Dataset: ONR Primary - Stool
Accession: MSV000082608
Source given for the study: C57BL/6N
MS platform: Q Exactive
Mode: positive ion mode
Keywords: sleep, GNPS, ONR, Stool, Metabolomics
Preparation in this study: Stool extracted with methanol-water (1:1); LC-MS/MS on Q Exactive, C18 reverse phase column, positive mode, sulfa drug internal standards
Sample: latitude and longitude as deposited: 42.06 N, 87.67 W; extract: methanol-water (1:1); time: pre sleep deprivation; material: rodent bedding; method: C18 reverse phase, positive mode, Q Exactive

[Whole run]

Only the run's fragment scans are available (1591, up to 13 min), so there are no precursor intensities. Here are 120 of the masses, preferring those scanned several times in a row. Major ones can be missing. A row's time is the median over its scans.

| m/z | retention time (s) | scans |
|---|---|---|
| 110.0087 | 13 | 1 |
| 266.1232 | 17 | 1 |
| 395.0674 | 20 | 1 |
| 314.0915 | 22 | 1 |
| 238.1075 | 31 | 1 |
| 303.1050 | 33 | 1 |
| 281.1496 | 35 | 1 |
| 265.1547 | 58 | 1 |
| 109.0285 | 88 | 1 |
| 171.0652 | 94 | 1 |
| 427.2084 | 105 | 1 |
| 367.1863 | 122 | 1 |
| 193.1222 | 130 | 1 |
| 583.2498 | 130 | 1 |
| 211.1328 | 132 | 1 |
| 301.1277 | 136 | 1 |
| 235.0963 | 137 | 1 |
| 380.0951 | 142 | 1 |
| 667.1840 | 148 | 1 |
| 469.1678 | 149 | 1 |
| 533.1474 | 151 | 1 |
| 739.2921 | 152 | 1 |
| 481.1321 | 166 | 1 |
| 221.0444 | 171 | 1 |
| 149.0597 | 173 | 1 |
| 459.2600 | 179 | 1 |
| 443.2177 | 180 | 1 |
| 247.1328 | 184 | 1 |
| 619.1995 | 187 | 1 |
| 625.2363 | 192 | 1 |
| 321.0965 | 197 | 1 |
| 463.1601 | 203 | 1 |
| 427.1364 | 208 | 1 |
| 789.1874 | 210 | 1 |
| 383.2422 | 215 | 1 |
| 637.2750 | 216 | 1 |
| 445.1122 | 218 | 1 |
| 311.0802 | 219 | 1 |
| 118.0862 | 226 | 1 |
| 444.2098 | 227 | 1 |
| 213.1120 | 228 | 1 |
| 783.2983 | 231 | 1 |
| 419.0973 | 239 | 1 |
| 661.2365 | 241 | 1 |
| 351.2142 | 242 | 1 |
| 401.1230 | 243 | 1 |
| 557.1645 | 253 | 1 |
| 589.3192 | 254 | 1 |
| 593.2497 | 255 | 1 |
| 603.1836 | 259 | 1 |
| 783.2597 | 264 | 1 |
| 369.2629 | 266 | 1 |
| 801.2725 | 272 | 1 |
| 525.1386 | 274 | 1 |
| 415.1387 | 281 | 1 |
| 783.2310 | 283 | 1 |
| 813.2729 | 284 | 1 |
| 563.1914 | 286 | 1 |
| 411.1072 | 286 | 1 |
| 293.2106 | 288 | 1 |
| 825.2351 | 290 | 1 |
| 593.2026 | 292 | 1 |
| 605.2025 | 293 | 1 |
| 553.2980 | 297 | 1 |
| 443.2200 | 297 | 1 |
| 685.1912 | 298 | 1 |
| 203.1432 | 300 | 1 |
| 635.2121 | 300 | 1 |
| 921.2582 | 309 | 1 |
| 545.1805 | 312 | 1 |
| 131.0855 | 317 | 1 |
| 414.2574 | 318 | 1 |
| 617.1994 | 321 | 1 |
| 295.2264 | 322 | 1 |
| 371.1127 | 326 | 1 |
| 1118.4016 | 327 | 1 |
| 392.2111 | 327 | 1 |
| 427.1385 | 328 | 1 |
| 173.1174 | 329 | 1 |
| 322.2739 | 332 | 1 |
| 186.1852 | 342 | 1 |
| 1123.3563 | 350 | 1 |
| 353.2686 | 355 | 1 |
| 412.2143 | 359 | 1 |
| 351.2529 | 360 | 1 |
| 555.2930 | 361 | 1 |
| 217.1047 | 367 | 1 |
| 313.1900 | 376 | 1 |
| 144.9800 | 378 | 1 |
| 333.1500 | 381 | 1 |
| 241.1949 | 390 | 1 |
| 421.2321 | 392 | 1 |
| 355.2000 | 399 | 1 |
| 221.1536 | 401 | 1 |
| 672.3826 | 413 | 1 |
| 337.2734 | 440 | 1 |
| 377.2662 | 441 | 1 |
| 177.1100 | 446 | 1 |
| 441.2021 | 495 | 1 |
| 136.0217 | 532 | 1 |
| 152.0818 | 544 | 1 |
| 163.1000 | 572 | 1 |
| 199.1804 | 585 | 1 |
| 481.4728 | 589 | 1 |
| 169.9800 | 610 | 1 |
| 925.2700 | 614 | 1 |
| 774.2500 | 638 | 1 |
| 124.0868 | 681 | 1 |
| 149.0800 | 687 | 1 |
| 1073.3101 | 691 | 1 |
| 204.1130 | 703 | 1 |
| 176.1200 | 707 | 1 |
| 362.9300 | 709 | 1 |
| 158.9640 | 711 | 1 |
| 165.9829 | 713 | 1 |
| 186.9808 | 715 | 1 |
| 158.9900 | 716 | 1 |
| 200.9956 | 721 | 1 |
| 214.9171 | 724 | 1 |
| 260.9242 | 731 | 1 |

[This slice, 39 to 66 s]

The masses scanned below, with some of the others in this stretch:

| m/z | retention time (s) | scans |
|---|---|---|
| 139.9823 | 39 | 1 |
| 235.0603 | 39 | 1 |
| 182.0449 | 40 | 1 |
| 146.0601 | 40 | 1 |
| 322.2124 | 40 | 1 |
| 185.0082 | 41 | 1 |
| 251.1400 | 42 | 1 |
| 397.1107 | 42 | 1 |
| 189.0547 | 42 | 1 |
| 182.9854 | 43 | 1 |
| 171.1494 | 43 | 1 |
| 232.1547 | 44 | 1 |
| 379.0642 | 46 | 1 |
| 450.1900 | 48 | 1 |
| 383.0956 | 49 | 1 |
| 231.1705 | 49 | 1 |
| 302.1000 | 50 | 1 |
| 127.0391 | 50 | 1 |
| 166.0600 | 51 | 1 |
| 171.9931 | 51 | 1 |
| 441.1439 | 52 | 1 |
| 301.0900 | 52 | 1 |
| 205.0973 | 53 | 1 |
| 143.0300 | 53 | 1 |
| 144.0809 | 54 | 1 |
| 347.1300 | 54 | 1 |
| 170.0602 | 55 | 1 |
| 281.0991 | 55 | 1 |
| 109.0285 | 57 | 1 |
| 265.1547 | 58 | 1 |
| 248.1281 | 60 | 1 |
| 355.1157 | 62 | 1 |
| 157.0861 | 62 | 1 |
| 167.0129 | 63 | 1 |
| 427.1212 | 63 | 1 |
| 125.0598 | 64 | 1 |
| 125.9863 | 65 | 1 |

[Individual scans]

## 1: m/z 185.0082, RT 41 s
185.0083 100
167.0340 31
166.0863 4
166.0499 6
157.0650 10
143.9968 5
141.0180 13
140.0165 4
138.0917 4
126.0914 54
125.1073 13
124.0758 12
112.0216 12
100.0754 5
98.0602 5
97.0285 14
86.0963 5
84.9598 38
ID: Ion formula probably C7H5O6+. This spectrum alone may not be enough to confirm it. Some main peaks are unassigned, so the spectrum may be mixed.

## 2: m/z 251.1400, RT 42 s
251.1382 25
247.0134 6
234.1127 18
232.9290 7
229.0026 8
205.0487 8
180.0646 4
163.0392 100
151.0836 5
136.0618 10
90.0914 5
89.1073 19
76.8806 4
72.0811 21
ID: [M+H]+ of C13H18N2O3: Caffeoyl putrescin, NCCCCNC(=O)C=Cc1ccc(O)c(O)c1. (p = 0.96).
Assigned peaks:
m/z 251.1382 precursor
m/z 234.1127 C13H16NO3+ (loss of NH3)
m/z 180.0646 C9H10NO3+ from *NC(=O)C=Cc1ccc(O)c(O)c1
m/z 163.0392 C9H7O3+ caffeoyl acylium
m/z 90.0914 C4H12NO+
m/z 89.1073 C4H13N2+ from *NCCCCN
m/z 72.0811 C4H10N+ from *CCCCN
Candidates for C13H18N2O3 [M+H]+, with the chance of each:
Caffeoyl putrescin, NCCCCNC(=O)C=Cc1ccc(O)c(O)c1 (0.96)
other (0.04)

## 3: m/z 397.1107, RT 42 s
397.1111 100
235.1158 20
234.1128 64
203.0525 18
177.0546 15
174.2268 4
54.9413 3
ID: Not annotated.

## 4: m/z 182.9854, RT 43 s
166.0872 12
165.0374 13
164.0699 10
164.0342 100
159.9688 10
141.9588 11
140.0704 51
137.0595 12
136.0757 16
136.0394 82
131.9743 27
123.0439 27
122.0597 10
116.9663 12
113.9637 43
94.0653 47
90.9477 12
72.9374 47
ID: Likely inorganic or metal-containing ion. A better scan would help confirm this. (p = 0.78)

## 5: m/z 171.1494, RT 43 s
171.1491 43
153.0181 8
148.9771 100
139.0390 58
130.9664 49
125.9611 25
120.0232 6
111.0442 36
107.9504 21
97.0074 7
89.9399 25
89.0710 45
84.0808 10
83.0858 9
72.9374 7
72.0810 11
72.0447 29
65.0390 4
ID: Composition C9H19N2O+; not identified further. Some main peaks are unassigned, so the spectrum may be mixed.

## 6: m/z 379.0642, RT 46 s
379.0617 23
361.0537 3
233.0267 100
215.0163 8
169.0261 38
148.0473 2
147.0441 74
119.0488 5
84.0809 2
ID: [M+Na]+ of C15H16O10; best candidate, uncertain: Coumaroyl + C6H9O8, O=C(C=Cc1ccc(O)cc1)OC(C(=O)O)C(O)C(O)C(O)C(=O)O. (p = 0.67).
Assigned peaks:
m/z 379.0617 precursor
m/z 233.0267 C6H10NaO8+
m/z 215.0163 C6H8NaO7+
m/z 169.0261 C9H6NaO2+
m/z 147.0441 C9H7O2+
m/z 119.0488 C8H7O+
Candidates for C15H16O10 [M+Na]+, with the chance of each:
Coumaroyl + C6H9O8, O=C(C=Cc1ccc(O)cc1)OC(C(=O)O)C(O)C(O)C(O)C(=O)O (0.67)
other (0.33)

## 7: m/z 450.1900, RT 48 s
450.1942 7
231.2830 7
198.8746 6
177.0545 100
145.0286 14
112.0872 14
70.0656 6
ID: By mass alone: 70.0656 C4H8N+. Formula candidates: C18H32N3O8S+ 0.37.

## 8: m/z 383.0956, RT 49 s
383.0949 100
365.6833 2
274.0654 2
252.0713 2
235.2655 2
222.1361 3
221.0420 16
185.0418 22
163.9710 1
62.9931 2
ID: Ion C15H20NaO10+, likely [M+Na]+ of C15H20O10; structure open. (p = 0.97).
Assigned peaks:
m/z 383.0949 precursor
m/z 221.0420 C9H10NaO5+
m/z 185.0418 C6H10NaO5+
Candidates for C15H20O10 [M+Na]+, with the chance of each:
Benzoic acid + 1O, 2MeO, O-Hex, COc1cc(C(=O)OC2OC(CO)C(O)C(O)C2O)cc(OC)c1O (0.11)
Glucosyringic acid, COc1cc(C(=O)O)cc(OC)c1OC1OC(CO)C(O)C(O)C1O (0.10)
COc1cc(C(=O)OC2OC(CO)C(O)C(O)C2O)cc(O)c1OC (0.05)
other (0.74)

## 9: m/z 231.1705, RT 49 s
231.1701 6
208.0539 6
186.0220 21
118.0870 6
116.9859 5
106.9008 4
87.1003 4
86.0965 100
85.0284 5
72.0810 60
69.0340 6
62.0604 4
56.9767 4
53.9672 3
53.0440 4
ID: [M+H]+ of C11H22N2O3; a weak lead is ValylIsoleucine, CCC(C)C(NC(=O)C(N)C(C)C)C(=O)O or something close to it. (p = 0.52).
Assigned peaks:
m/z 231.1701 precursor
m/z 118.0870 C5H12NO2+
m/z 86.0965 C5H12N+
m/z 85.0284 C4H5O2+
m/z 72.0810 C4H10N+
m/z 69.0340 C4H5O+
m/z 62.0604 C2H8NO+

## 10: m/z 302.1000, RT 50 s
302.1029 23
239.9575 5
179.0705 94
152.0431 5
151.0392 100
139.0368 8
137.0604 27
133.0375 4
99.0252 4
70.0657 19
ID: Ion formula probably C14H17NNaO5+. This ion alone may not settle the call. (p = 0.57).
Assigned peaks:
m/z 302.1029 precursor
m/z 179.0705 C10H11O3+
m/z 151.0392 C8H7O3+
m/z 139.0368 C5H8NaO3+
m/z 137.0604 C8H9O2+
m/z 70.0657 C4H8N+

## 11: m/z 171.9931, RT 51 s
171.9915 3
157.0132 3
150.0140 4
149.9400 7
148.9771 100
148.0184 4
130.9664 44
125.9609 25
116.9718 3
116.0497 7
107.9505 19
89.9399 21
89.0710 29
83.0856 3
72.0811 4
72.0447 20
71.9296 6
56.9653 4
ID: Likely inorganic or metal-containing ion. (p = 0.80)

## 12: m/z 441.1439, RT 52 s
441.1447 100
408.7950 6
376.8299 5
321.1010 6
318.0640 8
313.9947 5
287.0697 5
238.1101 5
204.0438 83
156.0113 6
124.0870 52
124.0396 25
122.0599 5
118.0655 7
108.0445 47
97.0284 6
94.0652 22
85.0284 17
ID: [M+H]+ of C18H24N4O7S, probably Cc1cc(C)nc(NS(=O)(=O)c2ccc(NC3OC(CO)C(O)C(O)C3O)cc2)n1. (p = 0.71).
Assigned peaks:
m/z 441.1447 precursor
m/z 318.0640 C12H16NO7S+ from *S(=O)(=O)c1ccc(NC2OC(CO)C(O)C(O)C2O)cc1
m/z 287.0697 C11H15N2O5S+
m/z 156.0113 C6H6NO2S+
m/z 124.0870 C6H10N3+ from *Nc1nc(C)cc(C)n1
m/z 124.0396 C6H6NO2+
m/z 122.0599 C7H8NO+
m/z 118.0655 C8H8N+
m/z 108.0445 C6H6NO+
m/z 97.0284 C5H5O2+
m/z 94.0652 C6H8N+
m/z 85.0284 C4H5O2+
Candidates for C18H24N4O7S [M+H]+, with the chance of each:
Cc1cc(C)nc(NS(=O)(=O)c2ccc(NC3OC(CO)C(O)C(O)C3O)cc2)n1 (0.71)
other (0.29)

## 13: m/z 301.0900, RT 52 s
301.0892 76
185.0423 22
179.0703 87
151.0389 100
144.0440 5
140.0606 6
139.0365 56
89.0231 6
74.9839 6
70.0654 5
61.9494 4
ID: Ion formula probably C12H14N4NaO4+. This ion alone may not settle the call. (p = 0.69).
Assigned peaks:
m/z 301.0892 precursor
m/z 185.0423 C6H7N3O4+•
m/z 179.0703 C10H11O3+
m/z 151.0389 C8H7O3+
m/z 144.0440 C9H6NO+
m/z 139.0365 C5H8NaO3+
m/z 89.0231 C3H5O3+
m/z 74.9839 C3NaO+
m/z 70.0654 C4H8N+

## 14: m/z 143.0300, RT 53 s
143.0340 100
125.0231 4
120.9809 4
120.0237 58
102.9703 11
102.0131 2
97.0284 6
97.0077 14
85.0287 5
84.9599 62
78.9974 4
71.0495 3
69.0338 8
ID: No confident match or formula.

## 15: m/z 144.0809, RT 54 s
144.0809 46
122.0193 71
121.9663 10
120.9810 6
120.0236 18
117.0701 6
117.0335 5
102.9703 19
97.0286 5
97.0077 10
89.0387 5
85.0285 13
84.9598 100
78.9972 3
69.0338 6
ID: Ion formula probably C10H10N+. This spectrum alone may not be enough to confirm it. Some main peaks are unassigned, so the spectrum may be mixed.

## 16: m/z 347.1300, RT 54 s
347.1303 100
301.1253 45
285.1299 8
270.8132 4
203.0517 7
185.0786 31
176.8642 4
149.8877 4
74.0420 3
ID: Ion C13H24NaO9+, likely [M+Na]+ of C13H24O9; structure open. (p = 0.96).
Assigned peaks:
m/z 347.1303 precursor
m/z 301.1253 C12H22NaO7+ (loss of CH2O2)
m/z 285.1299 C12H22NaO6+ (loss of CH2O3)
m/z 203.0517 C6H12NaO6+
m/z 185.0786 C7H14NaO4+
Candidates for C13H24O9 [M+Na]+, with the chance of each:
O=C(O)C(O)CCCCCOC1OC(CO)C(O)C(O)C1O (in silico) (0.11)
other (0.89)

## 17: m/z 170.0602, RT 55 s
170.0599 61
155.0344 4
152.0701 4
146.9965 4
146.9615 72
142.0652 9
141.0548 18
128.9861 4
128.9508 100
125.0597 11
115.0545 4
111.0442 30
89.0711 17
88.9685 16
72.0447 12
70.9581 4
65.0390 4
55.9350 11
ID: Composition C11H8NO+; not identified further. A better scan would help confirm this. Some main peaks are unassigned, so the spectrum may be mixed.

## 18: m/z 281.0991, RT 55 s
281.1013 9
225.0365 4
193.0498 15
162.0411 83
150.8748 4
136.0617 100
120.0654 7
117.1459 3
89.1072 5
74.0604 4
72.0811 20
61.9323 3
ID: Ion C10H13N6O4+, likely [M+H]+ of C10H12N6O4; structure open. (p = 0.98).
Assigned peaks:
m/z 281.1013 precursor
m/z 225.0365 C6H5N6O4+ (loss of C4H8)
m/z 162.0411 C6H4N5O+
m/z 136.0617 C5H6N5+
m/z 120.0654 C4H10NO3+
m/z 74.0604 C3H8NO+
m/z 72.0811 C4H10N+
Candidates for C10H12N6O4 [M+H]+, with the chance of each:
3-hydroxy-2-(7H-purin-6-ylcarbamoylamino)butanoic acid, CC(O)C(NC(=O)Nc1ncnc2nc[nH]c12)C(=O)O (0.38)
other (0.62)

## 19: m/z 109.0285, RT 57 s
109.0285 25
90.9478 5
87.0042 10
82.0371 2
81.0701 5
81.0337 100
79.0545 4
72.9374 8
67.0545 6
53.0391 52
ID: Composition C6H5O2+; not identified further. (p = 1.00).
Assigned peaks:
m/z 109.0285 precursor
m/z 81.0337 C5H5O+ (loss of CO)
m/z 53.0391 C4H5+ (loss of C2O2)
Candidates, with the chance of each:
5-Hydroxymethyl-2-furancarboxaldehyde, O=Cc1ccc(CO)o1 as [M+H-H2O]+ (0.09)
pyrylium-3-carbaldehyde, O=Cc1ccc[o+]c1 as [M]+ (0.04)
1,4-benzoquinone, O=C1C=CC(=O)C=C1 as [M+H]+ (0.04)
4-oxohexa-2,5-dienoic acid, C=CC(=O)C=CC(=O)O as [M+H-H2O]+ (0.04)
other (0.79)

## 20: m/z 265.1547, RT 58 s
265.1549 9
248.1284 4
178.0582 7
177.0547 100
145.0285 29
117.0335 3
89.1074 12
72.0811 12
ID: Putatively Feruloylputrescine (C14H20N2O3, [M+H]+): COc1cc(C=CC(=O)NCCCCN)ccc1O.
Assigned peaks:
m/z 265.1549 precursor
m/z 248.1284 C14H18NO3+ (loss of NH3)
m/z 177.0547 C10H9O3+ feruloyl acylium
m/z 145.0285 C9H5O2+
m/z 117.0335 C8H5O+
m/z 89.1074 C4H13N2+ from *NCCCCN
m/z 72.0811 C4H10N+ from *CCCCN

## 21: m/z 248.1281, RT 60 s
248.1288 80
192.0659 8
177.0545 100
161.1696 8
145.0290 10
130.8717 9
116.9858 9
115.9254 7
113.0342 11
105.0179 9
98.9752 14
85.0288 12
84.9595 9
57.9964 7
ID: Elutes with scan 20, and together they fit one molecule, C14H20N2O3, as [M+H]+ there and [M+H-NH3]+ here. That would make the ion C14H18NO3+.
Assigned peaks:
m/z 248.1288 precursor
m/z 192.0659 C10H10NO3+ (loss of C4H8)
m/z 177.0545 C10H9O3+ (loss of C4H9N)
m/z 145.0290 C9H5O2+
m/z 85.0288 C4H5O2+

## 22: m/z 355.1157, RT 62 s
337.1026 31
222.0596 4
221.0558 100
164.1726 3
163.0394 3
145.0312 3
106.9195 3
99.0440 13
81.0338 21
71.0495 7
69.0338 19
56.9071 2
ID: Ion C15H19N2O8+, likely [M+H]+ of C15H18N2O8; structure open. (p = 0.96).
Assigned peaks:
m/z 337.1026 C15H17N2O7+ (loss of H2O)
m/z 221.0558 C10H9N2O4+
m/z 99.0440 C5H7O2+
m/z 81.0338 C5H5O+
m/z 71.0495 C4H7O+
m/z 69.0338 C4H5O+

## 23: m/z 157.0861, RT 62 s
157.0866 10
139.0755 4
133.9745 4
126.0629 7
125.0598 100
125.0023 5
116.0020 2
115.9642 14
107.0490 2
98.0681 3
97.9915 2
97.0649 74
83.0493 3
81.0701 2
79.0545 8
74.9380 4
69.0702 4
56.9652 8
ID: Ion C8H13O3+, likely [M+H]+ of C8H12O3; structure open. (p = 0.85).
Assigned peaks:
m/z 157.0866 precursor
m/z 139.0755 C8H11O2+ (loss of H2O)
m/z 125.0598 C7H9O2+ (loss of CH4O)
m/z 97.0649 C6H9O+ (loss of C2H4O2)
m/z 79.0545 C6H7+ (loss of C2H6O3)

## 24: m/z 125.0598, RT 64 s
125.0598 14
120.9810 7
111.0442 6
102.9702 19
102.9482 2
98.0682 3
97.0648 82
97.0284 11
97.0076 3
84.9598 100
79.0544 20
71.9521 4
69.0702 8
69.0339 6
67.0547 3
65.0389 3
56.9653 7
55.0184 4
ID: Composition C7H9O2+; not identified further.

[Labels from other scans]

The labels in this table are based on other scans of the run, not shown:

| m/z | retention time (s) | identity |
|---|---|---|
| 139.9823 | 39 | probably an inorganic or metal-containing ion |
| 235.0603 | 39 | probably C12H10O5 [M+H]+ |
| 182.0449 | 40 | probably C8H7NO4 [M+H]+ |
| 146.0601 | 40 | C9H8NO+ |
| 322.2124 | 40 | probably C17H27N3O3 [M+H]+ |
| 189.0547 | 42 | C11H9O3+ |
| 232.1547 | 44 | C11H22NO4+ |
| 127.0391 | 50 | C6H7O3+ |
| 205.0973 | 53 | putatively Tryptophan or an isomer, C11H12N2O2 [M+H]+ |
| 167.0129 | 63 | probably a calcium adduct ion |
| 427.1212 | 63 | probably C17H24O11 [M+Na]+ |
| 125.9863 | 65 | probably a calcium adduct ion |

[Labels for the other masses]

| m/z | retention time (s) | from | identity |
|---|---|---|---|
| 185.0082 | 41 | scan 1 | tentatively C7H5O6+ (the spectrum may be mixed) |
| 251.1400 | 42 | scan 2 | Caffeoyl putrescin, C13H18N2O3 [M+H]+ |
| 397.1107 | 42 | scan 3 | unknown |
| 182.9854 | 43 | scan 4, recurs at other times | probably an inorganic or metal-containing ion (perhaps background, or a peak's tail) |
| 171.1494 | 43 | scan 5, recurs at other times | probably C9H19N2O+ (the spectrum may be mixed) (perhaps background, or a peak's tail) |
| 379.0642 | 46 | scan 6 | tentatively Coumaroyl + C6H9O8, C15H16O10 [M+Na]+ |
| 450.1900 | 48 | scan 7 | unknown |
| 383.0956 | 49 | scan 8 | probably C15H20O10 [M+Na]+ |
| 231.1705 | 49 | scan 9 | tentatively ValylIsoleucine or an isomer, C11H22N2O3 [M+H]+ |
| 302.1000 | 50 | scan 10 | tentatively C14H17NNaO5+ |
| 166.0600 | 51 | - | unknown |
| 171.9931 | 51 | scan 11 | probably an inorganic or metal-containing ion |
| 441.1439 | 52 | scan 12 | likely Cc1cc(C)nc(NS(=O)(=O)c2ccc(NC3OC(CO)C(O)C(O)C3O)cc2)n1, C18H24N4O7S [M+H]+ |
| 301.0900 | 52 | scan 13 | tentatively C12H14N4NaO4+ |
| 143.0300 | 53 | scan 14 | unknown |
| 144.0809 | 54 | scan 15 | tentatively C10H10N+ (the spectrum may be mixed) |
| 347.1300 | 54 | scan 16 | probably C13H24O9 [M+Na]+ |
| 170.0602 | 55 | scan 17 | probably C11H8NO+ (the spectrum may be mixed) |
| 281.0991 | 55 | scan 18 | probably C10H12N6O4 [M+H]+ |
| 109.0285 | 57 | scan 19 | C6H5O2+ |
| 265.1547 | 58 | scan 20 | putatively Feruloylputrescine, C14H20N2O3 [M+H]+ |
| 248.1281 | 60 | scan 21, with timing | probably [M+H-NH3]+ of the molecule that gives 265.1547 (putatively Feruloylputrescine) |
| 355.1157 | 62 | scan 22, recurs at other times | probably C15H18N2O8 [M+H]+ (perhaps background, or a peak's tail) |
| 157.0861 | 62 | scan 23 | probably C8H12O3 [M+H]+ |
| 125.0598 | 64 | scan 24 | probably C7H9O2+ |

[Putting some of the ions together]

- At 58 s, 2 masses probably come from one molecule, putatively Feruloylputrescine (C14H20N2O3): 265.1547 [M+H]+ and 248.1281 [M+H-NH3]+.